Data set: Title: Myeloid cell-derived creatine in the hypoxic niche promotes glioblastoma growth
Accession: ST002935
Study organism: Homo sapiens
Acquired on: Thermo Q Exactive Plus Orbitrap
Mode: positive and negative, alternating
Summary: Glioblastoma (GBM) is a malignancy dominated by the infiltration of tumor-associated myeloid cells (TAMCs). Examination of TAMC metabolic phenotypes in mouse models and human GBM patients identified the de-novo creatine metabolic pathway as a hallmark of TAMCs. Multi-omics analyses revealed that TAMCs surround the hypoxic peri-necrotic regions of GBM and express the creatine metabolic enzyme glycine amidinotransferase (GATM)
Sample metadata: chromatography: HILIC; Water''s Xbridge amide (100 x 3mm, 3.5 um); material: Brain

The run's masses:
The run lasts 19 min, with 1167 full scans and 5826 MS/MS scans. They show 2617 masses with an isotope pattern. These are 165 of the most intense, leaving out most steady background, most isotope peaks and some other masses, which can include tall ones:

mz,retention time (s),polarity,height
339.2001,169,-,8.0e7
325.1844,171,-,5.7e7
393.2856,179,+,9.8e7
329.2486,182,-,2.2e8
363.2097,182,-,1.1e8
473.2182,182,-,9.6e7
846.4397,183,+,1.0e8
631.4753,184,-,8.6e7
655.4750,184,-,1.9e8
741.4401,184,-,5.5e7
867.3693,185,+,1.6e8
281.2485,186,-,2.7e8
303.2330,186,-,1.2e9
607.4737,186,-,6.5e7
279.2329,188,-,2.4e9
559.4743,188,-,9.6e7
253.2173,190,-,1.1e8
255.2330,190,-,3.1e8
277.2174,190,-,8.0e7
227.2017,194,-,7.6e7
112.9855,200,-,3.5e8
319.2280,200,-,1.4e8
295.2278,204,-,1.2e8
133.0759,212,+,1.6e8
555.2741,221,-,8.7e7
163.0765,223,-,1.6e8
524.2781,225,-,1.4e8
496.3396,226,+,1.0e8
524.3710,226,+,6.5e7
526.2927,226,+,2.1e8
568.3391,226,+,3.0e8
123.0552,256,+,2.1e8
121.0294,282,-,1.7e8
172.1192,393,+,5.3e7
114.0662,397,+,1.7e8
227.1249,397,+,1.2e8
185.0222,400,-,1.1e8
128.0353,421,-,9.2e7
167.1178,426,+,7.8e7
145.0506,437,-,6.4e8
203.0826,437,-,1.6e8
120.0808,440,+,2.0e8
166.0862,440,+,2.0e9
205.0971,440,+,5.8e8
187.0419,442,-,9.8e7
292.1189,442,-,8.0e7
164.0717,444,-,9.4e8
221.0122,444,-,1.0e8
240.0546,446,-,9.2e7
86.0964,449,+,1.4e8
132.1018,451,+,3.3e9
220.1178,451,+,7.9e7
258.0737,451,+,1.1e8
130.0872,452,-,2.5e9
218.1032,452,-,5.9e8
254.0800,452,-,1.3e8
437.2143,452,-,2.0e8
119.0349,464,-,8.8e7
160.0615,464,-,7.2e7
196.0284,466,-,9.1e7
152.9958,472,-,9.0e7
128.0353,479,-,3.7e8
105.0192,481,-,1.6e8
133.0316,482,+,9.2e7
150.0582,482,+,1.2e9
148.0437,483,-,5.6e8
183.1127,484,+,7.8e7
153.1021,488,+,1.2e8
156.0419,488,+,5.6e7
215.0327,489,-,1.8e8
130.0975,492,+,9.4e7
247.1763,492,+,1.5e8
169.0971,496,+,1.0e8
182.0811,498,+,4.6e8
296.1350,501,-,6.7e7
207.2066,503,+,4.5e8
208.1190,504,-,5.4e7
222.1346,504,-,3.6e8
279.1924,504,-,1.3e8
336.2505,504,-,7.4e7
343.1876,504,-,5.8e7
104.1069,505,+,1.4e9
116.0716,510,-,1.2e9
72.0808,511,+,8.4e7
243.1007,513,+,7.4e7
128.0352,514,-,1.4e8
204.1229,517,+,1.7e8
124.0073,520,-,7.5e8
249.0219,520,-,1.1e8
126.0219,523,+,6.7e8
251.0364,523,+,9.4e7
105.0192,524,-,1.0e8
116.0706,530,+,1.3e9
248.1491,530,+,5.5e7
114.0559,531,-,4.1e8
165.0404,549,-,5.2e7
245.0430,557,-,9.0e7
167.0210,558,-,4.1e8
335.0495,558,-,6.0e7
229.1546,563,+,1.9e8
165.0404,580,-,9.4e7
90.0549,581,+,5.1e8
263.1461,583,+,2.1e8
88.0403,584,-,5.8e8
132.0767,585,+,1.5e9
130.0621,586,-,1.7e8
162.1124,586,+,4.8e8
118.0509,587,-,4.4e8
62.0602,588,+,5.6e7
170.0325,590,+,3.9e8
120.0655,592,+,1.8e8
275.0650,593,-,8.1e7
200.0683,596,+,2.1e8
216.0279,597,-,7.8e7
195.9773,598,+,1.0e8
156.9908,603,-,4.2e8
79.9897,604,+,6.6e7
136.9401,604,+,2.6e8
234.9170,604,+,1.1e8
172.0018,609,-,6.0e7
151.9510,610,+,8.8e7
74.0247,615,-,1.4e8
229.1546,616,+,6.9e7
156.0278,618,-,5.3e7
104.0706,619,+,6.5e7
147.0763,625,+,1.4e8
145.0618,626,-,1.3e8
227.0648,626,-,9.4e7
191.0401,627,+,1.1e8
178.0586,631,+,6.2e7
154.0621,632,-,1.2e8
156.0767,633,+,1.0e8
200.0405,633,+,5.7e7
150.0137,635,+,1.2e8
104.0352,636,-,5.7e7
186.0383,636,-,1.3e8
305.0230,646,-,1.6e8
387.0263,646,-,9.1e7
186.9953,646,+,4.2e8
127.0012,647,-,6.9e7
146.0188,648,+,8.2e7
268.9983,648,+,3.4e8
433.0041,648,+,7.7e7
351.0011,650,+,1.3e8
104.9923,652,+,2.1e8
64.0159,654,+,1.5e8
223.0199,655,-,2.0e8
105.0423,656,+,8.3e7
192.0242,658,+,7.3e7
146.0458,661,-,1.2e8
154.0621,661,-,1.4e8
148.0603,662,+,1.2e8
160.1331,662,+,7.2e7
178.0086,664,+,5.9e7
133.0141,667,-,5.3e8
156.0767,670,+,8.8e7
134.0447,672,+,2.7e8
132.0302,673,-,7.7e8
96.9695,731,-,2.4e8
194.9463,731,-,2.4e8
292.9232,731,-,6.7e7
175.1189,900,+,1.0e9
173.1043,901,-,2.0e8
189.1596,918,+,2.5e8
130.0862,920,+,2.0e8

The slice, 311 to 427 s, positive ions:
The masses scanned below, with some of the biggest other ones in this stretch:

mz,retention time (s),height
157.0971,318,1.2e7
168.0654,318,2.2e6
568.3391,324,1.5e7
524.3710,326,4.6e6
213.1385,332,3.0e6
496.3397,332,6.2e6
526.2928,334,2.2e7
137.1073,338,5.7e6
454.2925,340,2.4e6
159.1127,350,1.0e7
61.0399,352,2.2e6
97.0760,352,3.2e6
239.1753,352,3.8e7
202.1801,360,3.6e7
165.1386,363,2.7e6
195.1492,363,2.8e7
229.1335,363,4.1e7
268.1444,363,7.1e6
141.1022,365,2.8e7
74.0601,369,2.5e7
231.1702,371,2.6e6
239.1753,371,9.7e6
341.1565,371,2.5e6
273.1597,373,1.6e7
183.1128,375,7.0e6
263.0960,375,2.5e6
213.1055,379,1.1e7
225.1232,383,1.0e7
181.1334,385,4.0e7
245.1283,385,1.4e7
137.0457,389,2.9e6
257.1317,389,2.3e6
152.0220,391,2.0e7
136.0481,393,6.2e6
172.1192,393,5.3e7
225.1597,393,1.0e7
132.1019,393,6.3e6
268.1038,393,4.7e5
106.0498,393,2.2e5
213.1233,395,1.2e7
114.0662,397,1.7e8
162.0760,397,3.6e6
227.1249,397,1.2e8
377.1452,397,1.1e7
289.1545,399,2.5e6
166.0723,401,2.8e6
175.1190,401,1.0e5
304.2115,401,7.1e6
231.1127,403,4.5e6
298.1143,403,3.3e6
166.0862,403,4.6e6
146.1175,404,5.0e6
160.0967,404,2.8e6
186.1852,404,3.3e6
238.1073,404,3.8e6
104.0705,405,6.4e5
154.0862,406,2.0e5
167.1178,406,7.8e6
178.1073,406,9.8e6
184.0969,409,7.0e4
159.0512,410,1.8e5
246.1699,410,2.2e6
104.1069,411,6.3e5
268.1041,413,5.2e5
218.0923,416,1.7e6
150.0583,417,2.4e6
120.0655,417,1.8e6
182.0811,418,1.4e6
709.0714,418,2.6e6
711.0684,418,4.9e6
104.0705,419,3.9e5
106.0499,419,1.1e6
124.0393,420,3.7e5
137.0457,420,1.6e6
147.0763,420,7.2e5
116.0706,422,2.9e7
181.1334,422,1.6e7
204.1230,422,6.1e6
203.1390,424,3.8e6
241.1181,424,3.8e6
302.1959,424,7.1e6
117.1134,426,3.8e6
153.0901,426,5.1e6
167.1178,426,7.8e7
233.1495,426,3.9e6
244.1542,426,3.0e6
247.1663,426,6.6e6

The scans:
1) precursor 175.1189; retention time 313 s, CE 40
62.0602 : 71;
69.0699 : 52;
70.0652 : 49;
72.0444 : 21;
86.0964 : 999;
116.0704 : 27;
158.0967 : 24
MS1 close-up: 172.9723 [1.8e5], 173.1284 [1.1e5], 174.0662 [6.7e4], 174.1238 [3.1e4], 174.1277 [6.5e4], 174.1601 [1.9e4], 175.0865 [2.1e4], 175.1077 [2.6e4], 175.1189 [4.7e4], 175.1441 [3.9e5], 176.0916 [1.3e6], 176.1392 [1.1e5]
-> Ion formula probably C6H15N4O2+. This spectrum alone may not be enough to confirm it. The spectrum may be mixed.
Possible structures for C6H14N4O2 [M+H]+ (probability):
  0.29 Arginine, NC(N)=NCCCC(N)C(=O)O
  0.71 not listed
Fragment ions:
  62.0602: C2H8NO+
  70.0652: C4H8N+
  86.0964: C5H12N+ (CH3N3O2 lost)

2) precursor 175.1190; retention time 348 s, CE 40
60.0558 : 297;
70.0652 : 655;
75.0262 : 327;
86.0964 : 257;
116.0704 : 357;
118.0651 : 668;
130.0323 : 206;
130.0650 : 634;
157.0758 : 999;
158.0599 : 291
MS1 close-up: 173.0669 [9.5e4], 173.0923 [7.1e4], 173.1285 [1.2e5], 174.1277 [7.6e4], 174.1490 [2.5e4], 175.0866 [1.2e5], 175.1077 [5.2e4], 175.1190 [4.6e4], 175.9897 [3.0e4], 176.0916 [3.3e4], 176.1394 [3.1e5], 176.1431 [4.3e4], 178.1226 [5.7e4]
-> Composition C6H15N4O2+; not identified further. The spectrum may be mixed.

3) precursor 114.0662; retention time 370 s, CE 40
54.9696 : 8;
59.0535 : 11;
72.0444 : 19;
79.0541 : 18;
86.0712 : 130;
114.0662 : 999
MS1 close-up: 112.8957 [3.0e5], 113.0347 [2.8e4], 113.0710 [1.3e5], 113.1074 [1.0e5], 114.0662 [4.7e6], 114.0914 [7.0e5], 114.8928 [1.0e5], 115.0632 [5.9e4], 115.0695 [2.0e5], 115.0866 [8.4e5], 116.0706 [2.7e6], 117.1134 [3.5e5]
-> Ion C4H8N3O+, likely [M+H]+ of C4H7N3O; structure open.
Possible structures for C4H7N3O [M+H]+ (probability):
  0.19 Creatinine, Cn1cc(O)nc1N
  0.81 not listed
Fragment ions:
  72.0444: C3H6NO+ (CH2N2 lost)
  86.0712: C3H8N3+ (CO lost)
  114.0662: precursor

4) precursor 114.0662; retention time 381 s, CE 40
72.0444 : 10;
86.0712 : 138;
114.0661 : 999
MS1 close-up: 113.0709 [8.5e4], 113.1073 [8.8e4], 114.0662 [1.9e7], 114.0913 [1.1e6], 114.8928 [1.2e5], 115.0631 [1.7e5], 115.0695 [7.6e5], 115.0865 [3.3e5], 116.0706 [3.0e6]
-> [M+H]+ of C4H7N3O; a weak lead is Creatinine, CN1CC(=O)NC1=N or something close to it.
Possible structures for C4H7N3O [M+H]+ (probability):
  0.34 Creatinine, CN1CC(=O)NC1=N
  0.66 not listed
Fragment ions:
  72.0444: C3H6NO+ (CH2N2 lost)
  86.0712: C3H8N3+ (CO lost)
  114.0661: precursor

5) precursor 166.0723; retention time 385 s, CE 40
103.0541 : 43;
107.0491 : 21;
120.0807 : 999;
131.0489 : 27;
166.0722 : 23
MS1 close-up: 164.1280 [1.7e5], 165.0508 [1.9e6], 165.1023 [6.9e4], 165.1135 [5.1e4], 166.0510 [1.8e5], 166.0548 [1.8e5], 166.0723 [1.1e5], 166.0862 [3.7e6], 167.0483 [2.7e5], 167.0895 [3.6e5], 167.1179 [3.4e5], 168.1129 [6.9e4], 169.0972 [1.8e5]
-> Ion formula probably C6H8N5O+. Some main peaks are unassigned, so the spectrum may be mixed. The spectrum may be mixed.

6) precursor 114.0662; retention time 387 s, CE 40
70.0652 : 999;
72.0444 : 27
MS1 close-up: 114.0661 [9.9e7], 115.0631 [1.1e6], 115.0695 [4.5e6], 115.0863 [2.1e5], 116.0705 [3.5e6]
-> Ion C4H8N3O+, likely [M+H]+ of C4H7N3O; structure open.

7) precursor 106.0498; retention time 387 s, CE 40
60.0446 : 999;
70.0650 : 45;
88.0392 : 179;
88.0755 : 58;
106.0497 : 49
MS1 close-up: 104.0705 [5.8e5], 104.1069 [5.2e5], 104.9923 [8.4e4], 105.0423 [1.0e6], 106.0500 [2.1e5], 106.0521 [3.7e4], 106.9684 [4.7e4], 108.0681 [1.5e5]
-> Ion C3H8NO3+, likely [M+H]+ of C3H7NO3; structure open. Likely class: Carboxylic acids and derivatives.
Possible structures for C3H7NO3 [M+H]+ (probability):
  0.46 SERINE, NC(CO)C(=O)O
  0.54 not listed
Fragment ions:
  60.0446: C2H6NO+ (CH2O2 lost)
  88.0392: C3H6NO2+ (H2O lost)
  106.0497: precursor

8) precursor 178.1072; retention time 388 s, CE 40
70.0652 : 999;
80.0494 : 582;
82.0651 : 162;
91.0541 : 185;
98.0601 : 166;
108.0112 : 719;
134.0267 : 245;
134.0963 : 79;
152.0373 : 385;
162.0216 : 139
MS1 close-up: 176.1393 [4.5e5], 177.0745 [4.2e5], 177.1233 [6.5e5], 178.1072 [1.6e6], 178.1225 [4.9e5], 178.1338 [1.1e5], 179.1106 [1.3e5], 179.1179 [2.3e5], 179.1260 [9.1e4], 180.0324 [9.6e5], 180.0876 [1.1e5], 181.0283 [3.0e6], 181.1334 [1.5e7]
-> Composition C7H16NO4+; not identified further.
Fragment ions:
  70.0652: C4H8N+
  80.0494: C5H6N+
  82.0651: C5H8N+
  98.0601: C5H8NO+

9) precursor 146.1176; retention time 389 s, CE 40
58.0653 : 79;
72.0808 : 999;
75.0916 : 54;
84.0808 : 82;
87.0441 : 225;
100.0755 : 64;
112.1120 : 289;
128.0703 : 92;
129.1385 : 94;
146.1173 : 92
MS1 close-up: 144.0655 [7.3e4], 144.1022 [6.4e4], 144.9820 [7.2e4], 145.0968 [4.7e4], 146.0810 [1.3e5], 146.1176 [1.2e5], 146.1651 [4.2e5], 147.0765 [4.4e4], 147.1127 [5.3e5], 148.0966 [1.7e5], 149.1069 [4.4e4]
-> Composition C7H16NO2+; not identified further. Likely class: Carboxylic acids and derivatives.
Fragment ions:
  58.0653: C3H8N+ (C4H8O2 lost)
  72.0808: C4H10N+ (C3H6O2 lost)
  84.0808: C5H10N+ (C2H6O2 lost)
  87.0441: C4H7O2+ (C3H9N lost)
  100.0755: C5H10NO+ (C2H6O lost)
  146.1173: precursor

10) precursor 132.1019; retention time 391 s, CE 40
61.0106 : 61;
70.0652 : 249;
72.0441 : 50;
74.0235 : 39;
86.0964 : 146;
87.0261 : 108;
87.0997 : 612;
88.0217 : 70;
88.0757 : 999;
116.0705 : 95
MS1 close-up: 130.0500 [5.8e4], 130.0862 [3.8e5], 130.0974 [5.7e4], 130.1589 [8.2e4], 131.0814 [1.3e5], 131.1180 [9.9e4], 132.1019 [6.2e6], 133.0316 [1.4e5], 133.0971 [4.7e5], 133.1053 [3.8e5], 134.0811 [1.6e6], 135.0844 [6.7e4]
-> Ion C6H14NO2+, likely [M+H]+ of C6H13NO2; structure open.
Fragment ions:
  70.0652: C4H8N+ (C2H6O2 lost)
  72.0441: C3H6NO+ (C3H8O lost)
  86.0964: C5H12N+ (CH2O2 lost)
  88.0757: C4H10NO+ (C2H4O lost)
  116.0705: C5H10NO2+ (CH4 lost)

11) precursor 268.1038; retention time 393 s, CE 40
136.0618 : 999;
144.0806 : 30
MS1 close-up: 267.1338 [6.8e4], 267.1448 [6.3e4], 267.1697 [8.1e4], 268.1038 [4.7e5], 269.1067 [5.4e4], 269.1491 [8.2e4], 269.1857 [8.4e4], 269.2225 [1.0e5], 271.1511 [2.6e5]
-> [M+H]+ of C10H13N5O4; a weak lead is Adenosine, Nc1ncnc2c1ncn2C1OC(CO)C(O)C1O or something close to it.
Possible structures for C10H13N5O4 [M+H]+ (probability):
  0.36 Adenosine, Nc1ncnc2c1ncn2C1OC(CO)C(O)C1O
  0.64 not listed
Fragment ions:
  136.0618: C5H6N5+

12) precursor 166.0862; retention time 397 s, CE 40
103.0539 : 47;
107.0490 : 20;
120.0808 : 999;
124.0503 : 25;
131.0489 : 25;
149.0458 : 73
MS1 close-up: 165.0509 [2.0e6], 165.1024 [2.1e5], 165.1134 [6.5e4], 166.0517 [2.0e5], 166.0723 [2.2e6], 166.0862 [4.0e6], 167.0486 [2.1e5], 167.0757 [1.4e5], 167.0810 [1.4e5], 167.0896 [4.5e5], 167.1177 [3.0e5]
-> Neutral formula C9H11NO2 ([M+H]+); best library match Phenylalanine, SMILES NC(Cc1ccccc1)C(=O)O. Compound class: Carboxylic acids and derivatives.
Fragment ions:
  103.0539: C8H7+ (CH5NO2 lost)
  107.0490: C7H7O+ (C2H5NO lost)
  120.0808: C8H10N+ (CH2O2 lost)
  131.0489: C9H7O+ (H2O + NH3 lost)

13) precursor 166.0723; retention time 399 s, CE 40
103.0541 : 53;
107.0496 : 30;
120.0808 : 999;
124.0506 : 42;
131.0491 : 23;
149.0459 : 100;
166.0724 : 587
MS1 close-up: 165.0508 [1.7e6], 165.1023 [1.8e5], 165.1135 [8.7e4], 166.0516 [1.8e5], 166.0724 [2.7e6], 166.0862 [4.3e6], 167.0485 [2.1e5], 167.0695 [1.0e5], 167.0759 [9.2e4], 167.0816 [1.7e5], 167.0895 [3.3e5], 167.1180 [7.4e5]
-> Ion formula probably C6H8N5O+. Some main peaks are unassigned, so the spectrum may be mixed. The spectrum may be mixed.

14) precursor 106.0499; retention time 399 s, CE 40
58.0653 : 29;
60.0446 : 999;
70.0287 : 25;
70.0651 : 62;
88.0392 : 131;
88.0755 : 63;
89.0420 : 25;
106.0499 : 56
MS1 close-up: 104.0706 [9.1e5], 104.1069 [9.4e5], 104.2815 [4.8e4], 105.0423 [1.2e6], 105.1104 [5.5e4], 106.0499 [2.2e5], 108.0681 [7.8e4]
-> Ion C3H8NO3+, likely [M+H]+ of C3H7NO3; structure open. Likely class: Carboxylic acids and derivatives.
Possible structures for C3H7NO3 [M+H]+ (probability):
  0.46 SERINE, NC(CO)C(=O)O
  0.54 not listed
Fragment ions:
  60.0446: C2H6NO+ (CH2O2 lost)
  88.0392: C3H6NO2+ (H2O lost)
  106.0499: precursor

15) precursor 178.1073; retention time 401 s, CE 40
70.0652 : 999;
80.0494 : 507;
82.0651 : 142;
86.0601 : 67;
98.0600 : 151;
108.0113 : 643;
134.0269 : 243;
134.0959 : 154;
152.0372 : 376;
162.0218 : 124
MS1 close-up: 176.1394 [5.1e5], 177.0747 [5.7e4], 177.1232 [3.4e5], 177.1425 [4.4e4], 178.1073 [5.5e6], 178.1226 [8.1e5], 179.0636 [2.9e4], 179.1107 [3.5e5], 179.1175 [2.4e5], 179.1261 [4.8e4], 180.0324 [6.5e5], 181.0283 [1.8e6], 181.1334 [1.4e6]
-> Composition C7H16NO4+; not identified further.
Fragment ions:
  70.0652: C4H8N+
  80.0494: C5H6N+
  82.0651: C5H8N+
  86.0601: C4H8NO+ (C3H8O3 lost)
  98.0600: C5H8NO+

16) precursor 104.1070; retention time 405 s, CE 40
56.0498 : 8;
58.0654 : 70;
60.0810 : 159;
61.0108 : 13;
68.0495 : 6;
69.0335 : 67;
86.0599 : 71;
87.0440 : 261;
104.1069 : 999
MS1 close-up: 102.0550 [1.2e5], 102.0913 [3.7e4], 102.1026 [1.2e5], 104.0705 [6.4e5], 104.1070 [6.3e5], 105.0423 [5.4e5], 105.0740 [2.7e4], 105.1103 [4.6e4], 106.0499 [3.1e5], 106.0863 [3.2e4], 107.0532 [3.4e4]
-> Composition C5H14NO+; not identified further. The spectrum may be mixed.

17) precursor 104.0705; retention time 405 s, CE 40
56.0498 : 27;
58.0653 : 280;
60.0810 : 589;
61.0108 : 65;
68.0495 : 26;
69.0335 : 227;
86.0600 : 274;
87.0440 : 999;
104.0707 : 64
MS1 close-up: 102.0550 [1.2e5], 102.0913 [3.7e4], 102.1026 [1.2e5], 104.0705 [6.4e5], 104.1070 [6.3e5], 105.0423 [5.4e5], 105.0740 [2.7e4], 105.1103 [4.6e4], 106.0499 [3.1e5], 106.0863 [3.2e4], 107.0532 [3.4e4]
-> Ion C4H10NO2+, likely [M+H]+ of C4H9NO2; structure open. Likely class: Carboxylic acids and derivatives.
Possible structures for C4H9NO2 [M+H]+ (probability):
  0.39 gamma-Aminobutyric acid, NCCCC(=O)O
  0.61 not listed
Fragment ions:
  58.0653: C3H8N+ (CH2O2 lost)
  60.0810: C3H10N+ (CO2 lost)
  69.0335: C4H5O+ (H2O + NH3 lost)
  86.0600: C4H8NO+ (H2O lost)
  87.0440: C4H7O2+ (NH3 lost)
  104.0707: precursor

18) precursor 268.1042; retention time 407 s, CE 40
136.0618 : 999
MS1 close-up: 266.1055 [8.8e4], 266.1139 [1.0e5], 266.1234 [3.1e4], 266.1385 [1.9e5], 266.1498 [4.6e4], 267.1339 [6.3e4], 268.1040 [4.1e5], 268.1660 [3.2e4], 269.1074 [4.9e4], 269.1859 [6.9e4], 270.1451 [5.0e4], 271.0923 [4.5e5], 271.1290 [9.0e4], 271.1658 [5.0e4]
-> Composition C10H14N5O4+; not identified further.
Possible structures for C10H13N5O4 [M+H]+ (probability):
  0.14 2-(hydroxymethyl)-5-(2-imino-1H-purin-9-yl)oxolane-3,4-diol, N=c1nc2c(c[nH]1)ncn2C1OC(CO)C(O)C1O
  0.07 Adenosine, Nc1ncnc2c1ncn2C1OC(CO)C(O)C1O
  0.03 2-(6-aminopurin-9-yl)oxane-3,4,5-triol, Nc1ncnc2c1ncn2C1OCC(O)C(O)C1O
  0.76 not listed
Fragment ions:
  136.0618: C5H6N5+

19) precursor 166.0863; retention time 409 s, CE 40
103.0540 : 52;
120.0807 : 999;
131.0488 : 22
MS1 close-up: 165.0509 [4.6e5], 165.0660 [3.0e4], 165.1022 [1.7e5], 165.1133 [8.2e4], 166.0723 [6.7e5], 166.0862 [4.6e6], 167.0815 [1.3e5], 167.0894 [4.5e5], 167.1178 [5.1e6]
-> [M+H]+ of C9H11NO2: Phenylalanine, NC(Cc1ccccc1)C(=O)O. Likely class: Carboxylic acids and derivatives.
Possible structures for C9H11NO2 [M+H]+ (probability):
  0.94 Phenylalanine, NC(Cc1ccccc1)C(=O)O
  0.06 not listed
Fragment ions:
  103.0540: C8H7+ (CH5NO2 lost)
  120.0807: C8H10N+ phenylalanine immonium

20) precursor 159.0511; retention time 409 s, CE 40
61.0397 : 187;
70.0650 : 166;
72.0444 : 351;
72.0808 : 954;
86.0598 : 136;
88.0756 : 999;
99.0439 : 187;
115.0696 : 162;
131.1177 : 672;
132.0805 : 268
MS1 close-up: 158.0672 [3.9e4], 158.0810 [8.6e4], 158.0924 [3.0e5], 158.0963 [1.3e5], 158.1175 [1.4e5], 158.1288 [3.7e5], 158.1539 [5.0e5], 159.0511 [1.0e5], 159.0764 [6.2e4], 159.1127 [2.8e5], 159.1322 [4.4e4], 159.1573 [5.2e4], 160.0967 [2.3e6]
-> Ion formula probably C4H7N4O3+. This spectrum alone may not be enough to confirm it. Some main peaks are unassigned, so the spectrum may be mixed. The spectrum may be mixed.

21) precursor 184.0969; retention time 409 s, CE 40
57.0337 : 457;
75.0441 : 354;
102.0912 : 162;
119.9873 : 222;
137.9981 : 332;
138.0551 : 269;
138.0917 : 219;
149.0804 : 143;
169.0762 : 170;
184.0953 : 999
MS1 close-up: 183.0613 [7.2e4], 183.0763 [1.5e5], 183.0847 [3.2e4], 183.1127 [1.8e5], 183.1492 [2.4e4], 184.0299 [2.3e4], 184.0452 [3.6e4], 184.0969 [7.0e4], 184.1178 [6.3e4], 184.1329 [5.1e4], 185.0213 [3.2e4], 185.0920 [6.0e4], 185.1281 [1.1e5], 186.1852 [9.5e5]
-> Ion formula probably C9H14NO3+. The spectrum may be mixed.
Fragment ions:
  57.0337: C3H5O+
  75.0441: C3H7O2+
  102.0912: C5H12NO+ (C4H2O2 lost)
  138.0551: C7H8NO2+ (C2H6O lost)
  138.0917: C8H12NO+ (CH2O2 lost)
  184.0953: precursor

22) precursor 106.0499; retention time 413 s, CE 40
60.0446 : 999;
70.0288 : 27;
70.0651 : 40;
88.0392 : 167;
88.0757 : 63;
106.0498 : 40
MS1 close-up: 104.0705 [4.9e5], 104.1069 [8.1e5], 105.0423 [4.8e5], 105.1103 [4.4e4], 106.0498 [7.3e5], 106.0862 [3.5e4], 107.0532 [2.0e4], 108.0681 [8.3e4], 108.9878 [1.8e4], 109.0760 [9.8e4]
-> Ion C3H8NO3+, likely [M+H]+ of C3H7NO3; structure open. Likely class: Carboxylic acids and derivatives.
Possible structures for C3H7NO3 [M+H]+ (probability):
  0.46 SERINE, NC(CO)C(=O)O
  0.54 not listed
Fragment ions:
  60.0446: C2H6NO+ (CH2O2 lost)
  88.0392: C3H6NO2+ (H2O lost)
  106.0498: precursor

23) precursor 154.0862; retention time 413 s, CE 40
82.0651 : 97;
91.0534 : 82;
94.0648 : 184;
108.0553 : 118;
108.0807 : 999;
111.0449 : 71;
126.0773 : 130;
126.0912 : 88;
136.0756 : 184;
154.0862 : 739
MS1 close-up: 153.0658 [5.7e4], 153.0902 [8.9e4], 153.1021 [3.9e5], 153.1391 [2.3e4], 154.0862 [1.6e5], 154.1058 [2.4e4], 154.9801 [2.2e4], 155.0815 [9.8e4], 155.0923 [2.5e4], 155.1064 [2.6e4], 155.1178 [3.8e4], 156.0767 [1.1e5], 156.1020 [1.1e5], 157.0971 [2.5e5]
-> Composition C8H12NO2+; not identified further.
Fragment ions:
  82.0651: C5H8N+ (C3H4O2 lost)
  91.0534: C7H7+ (CH5NO2 lost)
  94.0648: C6H8N+ (C2H4O2 lost)
  108.0807: C7H10N+ (CH2O2 lost)
  111.0449: C6H7O2+ (C2H5N lost)
  126.0912: C7H12NO+ (CO lost)
  136.0756: C8H10NO+ (H2O lost)
  154.0862: precursor

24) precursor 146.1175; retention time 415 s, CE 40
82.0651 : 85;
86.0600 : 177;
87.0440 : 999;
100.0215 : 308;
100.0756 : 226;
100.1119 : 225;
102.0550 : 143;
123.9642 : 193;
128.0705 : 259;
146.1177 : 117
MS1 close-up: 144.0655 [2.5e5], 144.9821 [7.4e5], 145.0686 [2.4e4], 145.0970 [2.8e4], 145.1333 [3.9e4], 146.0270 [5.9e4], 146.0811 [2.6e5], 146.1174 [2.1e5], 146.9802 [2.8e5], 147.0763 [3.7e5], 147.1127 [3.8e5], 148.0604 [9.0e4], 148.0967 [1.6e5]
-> Composition C7H16NO2+; not identified further.
Fragment ions:
  82.0651: C5H8N+
  86.0600: C4H8NO+ (C3H8O lost)
  87.0440: C4H7O2+ (C3H9N lost)
  100.0756: C5H10NO+ (C2H6O lost)
  100.1119: C6H14N+ (CH2O2 lost)
  102.0550: C4H8NO2+ (C3H8 lost)
  146.1177: precursor

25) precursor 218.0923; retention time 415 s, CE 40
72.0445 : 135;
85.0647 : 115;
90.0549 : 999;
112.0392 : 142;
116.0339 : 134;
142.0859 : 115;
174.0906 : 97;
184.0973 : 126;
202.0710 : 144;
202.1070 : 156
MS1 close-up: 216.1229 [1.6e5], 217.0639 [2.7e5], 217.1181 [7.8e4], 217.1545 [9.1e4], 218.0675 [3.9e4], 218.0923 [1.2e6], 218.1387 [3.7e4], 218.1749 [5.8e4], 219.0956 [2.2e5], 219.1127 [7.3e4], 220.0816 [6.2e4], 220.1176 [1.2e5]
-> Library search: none. Candidate ion formulas, none certain: C11H12N3O2+ 0.86. Top candidate: [M+H]+ of C11H11N3O2. If C11H12N3O2+: fragment formulas: 112.0392 C5H6NO2+, 90.0549 C3H8NO2+, 85.0647 C5H9O+, 72.0445 C3H6NO+.

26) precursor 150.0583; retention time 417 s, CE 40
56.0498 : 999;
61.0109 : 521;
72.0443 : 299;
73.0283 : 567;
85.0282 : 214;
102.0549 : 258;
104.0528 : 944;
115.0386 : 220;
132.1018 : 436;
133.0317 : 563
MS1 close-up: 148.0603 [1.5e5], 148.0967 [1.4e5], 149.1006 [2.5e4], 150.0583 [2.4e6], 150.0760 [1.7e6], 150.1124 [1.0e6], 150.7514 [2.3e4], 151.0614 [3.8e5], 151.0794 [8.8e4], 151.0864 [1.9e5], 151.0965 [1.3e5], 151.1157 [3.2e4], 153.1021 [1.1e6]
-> Level 3: C5H11NO2S | [M+H]+ | Methionine or isomer | CSCCC(N)C(=O)O. (Organic acids and derivatives > Carboxylic acids and derivatives).
Fragment ions:
  56.0498: C3H6N+ (C2H6O2S lost)
  61.0109: C2H5S+ (C3H7NO2 lost)
  85.0282: C4H5O2+
  102.0549: C4H8NO2+ (CH4S lost)
  104.0528: C4H10NS+ (CH2O2 lost)
  133.0317: C5H9O2S+ (NH3 lost)

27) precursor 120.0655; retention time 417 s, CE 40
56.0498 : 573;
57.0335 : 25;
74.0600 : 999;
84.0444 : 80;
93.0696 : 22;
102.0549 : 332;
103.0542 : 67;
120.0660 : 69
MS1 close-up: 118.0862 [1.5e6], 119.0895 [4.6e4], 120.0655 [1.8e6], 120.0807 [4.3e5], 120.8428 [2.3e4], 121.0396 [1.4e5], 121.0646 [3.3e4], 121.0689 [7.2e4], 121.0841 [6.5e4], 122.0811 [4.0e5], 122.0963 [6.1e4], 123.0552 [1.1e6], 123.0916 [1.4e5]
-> Ion C4H10NO3+, likely [M+H]+ of C4H9NO3; structure open. Likely class: Carboxylic acids and derivatives.
Possible structures for C4H9NO3 [M+H]+ (probability):
  0.16 threonine, CC(O)C(N)C(=O)O
  0.84 not listed
Fragment ions:
  56.0498: C3H6N+ (CH2O2 + H2O lost)
  74.0600: C3H8NO+ (CH2O2 lost)
  84.0444: C4H6NO+ (2 H2O lost)
  102.0549: C4H8NO2+ (H2O lost)
  120.0660: precursor

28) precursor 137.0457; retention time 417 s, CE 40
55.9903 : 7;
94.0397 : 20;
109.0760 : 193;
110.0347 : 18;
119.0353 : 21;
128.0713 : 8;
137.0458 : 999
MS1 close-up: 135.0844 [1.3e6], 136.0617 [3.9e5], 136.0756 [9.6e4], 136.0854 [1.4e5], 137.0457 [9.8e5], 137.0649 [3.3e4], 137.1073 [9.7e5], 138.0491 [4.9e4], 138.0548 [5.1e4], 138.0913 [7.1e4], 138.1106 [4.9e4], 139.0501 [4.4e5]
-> Ion C5H5N4O+, likely [M+H]+ of C5H4N4O; structure open. The spectrum may be mixed.

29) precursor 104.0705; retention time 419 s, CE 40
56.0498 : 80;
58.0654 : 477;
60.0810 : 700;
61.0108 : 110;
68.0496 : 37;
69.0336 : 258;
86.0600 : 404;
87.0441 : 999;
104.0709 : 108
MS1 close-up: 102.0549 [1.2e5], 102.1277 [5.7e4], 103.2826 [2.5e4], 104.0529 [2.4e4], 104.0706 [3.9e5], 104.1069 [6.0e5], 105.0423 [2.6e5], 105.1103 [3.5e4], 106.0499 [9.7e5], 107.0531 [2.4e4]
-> Ion C4H10NO2+, likely [M+H]+ of C4H9NO2; structure open. Likely class: Carboxylic acids and derivatives.
Possible structures for C4H9NO2 [M+H]+ (probability):
  0.39 gamma-Aminobutyric acid, NCCCC(=O)O
  0.61 not listed
Fragment ions:
  56.0498: C3H6N+ (CH4O2 lost)
  58.0654: C3H8N+ (CH2O2 lost)
  60.0810: C3H10N+ (CO2 lost)
  69.0336: C4H5O+ (H2O + NH3 lost)
  86.0600: C4H8NO+ (H2O lost)
  87.0441: C4H7O2+ (NH3 lost)
  104.0709: precursor

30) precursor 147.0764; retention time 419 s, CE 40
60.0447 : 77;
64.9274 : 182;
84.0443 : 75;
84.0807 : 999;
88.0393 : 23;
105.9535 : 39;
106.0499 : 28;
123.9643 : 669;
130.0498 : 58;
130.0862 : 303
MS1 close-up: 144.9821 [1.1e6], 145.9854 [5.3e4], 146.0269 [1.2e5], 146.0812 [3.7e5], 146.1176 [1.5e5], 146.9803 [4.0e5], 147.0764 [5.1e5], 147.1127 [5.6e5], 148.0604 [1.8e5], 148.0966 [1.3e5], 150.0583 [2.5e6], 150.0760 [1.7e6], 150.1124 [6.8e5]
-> Ion C5H11N2O3+, likely [M+H]+ of C5H10N2O3; structure open. The spectrum may be mixed.

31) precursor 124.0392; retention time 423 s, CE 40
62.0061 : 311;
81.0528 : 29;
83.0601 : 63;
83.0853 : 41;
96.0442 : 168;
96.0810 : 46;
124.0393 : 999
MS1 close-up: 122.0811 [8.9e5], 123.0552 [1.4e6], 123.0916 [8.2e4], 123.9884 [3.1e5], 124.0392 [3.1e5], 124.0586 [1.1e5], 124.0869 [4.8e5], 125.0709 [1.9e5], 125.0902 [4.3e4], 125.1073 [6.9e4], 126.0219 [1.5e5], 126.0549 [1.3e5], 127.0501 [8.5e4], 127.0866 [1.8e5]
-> Ion formula probably C6H6NO2+. The spectrum may be mixed.

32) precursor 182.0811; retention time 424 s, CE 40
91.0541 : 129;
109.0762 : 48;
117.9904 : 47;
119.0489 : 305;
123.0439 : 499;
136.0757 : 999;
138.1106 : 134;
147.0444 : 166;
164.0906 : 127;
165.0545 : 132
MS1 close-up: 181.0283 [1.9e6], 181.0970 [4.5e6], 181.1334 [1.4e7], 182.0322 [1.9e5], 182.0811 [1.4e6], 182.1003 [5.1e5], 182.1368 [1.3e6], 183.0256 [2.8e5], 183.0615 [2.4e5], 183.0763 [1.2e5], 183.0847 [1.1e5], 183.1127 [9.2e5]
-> [M+H]+, C9H11NO3, NC(Cc1ccc(O)cc1)C(=O)O, Tyrosine [level 2]. Class: Organic acids and derivatives > Carboxylic acids and derivatives.
Fragment ions:
  91.0541: C7H7+ (C2H5NO3 lost)
  119.0489: C8H7O+ (CH5NO2 lost)
  123.0439: C7H7O2+ (C2H5NO lost)
  136.0757: C8H10NO+ (CH2O2 lost)
  147.0444: C9H7O2+ (H2O + NH3 lost)
  165.0545: C9H9O3+ (NH3 lost)

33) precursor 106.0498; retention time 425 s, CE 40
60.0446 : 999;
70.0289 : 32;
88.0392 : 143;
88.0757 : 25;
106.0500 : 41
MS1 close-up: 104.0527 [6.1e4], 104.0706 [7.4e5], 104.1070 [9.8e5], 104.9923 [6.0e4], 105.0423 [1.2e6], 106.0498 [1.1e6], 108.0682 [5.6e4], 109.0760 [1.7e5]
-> Ion C3H8NO3+, likely [M+H]+ of C3H7NO3; structure open.
Possible structures for C3H7NO3 [M+H]+ (probability):
  0.46 SERINE, NC(CO)C(=O)O
  0.54 not listed
Fragment ions:
  60.0446: C2H6NO+ (CH2O2 lost)
  88.0392: C3H6NO2+ (H2O lost)
  106.0500: precursor

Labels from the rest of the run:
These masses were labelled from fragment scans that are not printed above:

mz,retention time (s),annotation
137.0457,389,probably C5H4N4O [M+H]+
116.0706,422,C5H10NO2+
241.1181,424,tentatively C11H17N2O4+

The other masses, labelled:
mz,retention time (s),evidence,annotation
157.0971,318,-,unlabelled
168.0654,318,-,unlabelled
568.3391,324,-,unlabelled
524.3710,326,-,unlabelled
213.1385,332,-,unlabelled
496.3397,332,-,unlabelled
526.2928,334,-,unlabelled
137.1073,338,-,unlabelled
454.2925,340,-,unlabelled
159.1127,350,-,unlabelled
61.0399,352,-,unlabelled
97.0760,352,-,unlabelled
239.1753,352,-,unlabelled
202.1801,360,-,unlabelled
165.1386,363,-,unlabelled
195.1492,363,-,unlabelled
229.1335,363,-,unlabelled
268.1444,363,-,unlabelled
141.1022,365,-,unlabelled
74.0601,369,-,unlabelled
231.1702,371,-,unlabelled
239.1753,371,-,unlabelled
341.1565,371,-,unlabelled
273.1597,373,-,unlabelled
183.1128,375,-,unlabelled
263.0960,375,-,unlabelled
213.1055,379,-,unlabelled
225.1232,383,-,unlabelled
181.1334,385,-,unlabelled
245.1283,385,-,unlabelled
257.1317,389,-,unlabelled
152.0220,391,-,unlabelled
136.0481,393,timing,probably [M+Na]+ of the molecule that gives 114.0662 (tentatively Creatinine or an isomer)
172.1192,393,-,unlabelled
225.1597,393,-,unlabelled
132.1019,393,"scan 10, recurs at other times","probably C6H13NO2 [M+H]+ (perhaps background, or a peak's tail)"
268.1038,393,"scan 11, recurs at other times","tentatively Adenosine or an isomer, C10H13N5O4 [M+H]+ (perhaps background, or a peak's tail)"
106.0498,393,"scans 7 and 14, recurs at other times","probably C3H7NO3 [M+H]+ (perhaps background, or a peak's tail)"
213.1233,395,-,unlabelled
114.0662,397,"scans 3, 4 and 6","tentatively Creatinine or an isomer, C4H7N3O [M+H]+"
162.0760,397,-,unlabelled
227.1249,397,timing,probably [2M+H]+ of the molecule that gives 114.0662 (tentatively Creatinine or an isomer)
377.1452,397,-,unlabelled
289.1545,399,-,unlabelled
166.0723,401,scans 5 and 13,tentatively C6H8N5O+ (the spectrum may be mixed)
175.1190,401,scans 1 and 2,tentatively C6H15N4O2+ (the spectrum may be mixed)
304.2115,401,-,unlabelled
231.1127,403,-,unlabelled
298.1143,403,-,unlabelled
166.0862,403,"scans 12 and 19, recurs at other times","putatively Phenylalanine, C9H11NO2 [M+H]+ (perhaps background, or a peak's tail)"
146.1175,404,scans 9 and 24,C7H16NO2+
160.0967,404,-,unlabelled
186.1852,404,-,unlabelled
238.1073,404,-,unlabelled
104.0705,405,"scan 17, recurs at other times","probably C4H9NO2 [M+H]+ (perhaps background, or a peak's tail)"
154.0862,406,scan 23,C8H12NO2+
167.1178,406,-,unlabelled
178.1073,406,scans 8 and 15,C7H16NO4+
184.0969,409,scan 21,tentatively C9H14NO3+ (the spectrum may be mixed)
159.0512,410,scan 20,tentatively C4H7N4O3+ (the spectrum may be mixed)
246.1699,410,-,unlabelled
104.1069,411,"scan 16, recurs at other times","probably C5H14NO+ (the spectrum may be mixed) (perhaps background, or a peak's tail)"
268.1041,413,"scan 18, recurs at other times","C10H14N5O4+ (perhaps background, or a peak's tail)"
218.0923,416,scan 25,unlabelled
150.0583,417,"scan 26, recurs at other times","tentatively Methionine or an isomer, C5H11NO2S [M+H]+ (perhaps background, or a peak's tail)"
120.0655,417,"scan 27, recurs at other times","probably C4H9NO3 [M+H]+ (perhaps background, or a peak's tail)"
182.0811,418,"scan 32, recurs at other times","putatively Tyrosine, C9H11NO3 [M+H]+ (perhaps background, or a peak's tail)"
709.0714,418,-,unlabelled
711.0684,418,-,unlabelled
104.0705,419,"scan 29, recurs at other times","probably C4H9NO2 [M+H]+ (perhaps background, or a peak's tail)"
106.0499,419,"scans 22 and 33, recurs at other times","probably C3H7NO3 [M+H]+ (perhaps background, or a peak's tail)"
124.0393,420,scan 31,tentatively C6H6NO2+ (the spectrum may be mixed)
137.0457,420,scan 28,probably C5H4N4O [M+H]+ (the spectrum may be mixed)
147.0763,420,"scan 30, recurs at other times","probably C5H10N2O3 [M+H]+ (the spectrum may be mixed) (perhaps background, or a peak's tail)"
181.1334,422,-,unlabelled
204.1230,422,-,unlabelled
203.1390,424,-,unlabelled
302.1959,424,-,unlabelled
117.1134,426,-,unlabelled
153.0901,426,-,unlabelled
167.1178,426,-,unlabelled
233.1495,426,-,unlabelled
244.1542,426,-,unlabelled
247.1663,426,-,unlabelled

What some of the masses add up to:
- At 397 s, 3 masses probably come from one molecule, tentatively Creatinine or an isomer (C4H7N3O): 114.0662 [M+H]+, 136.0481 [M+Na]+ and 227.1249 [2M+H]+.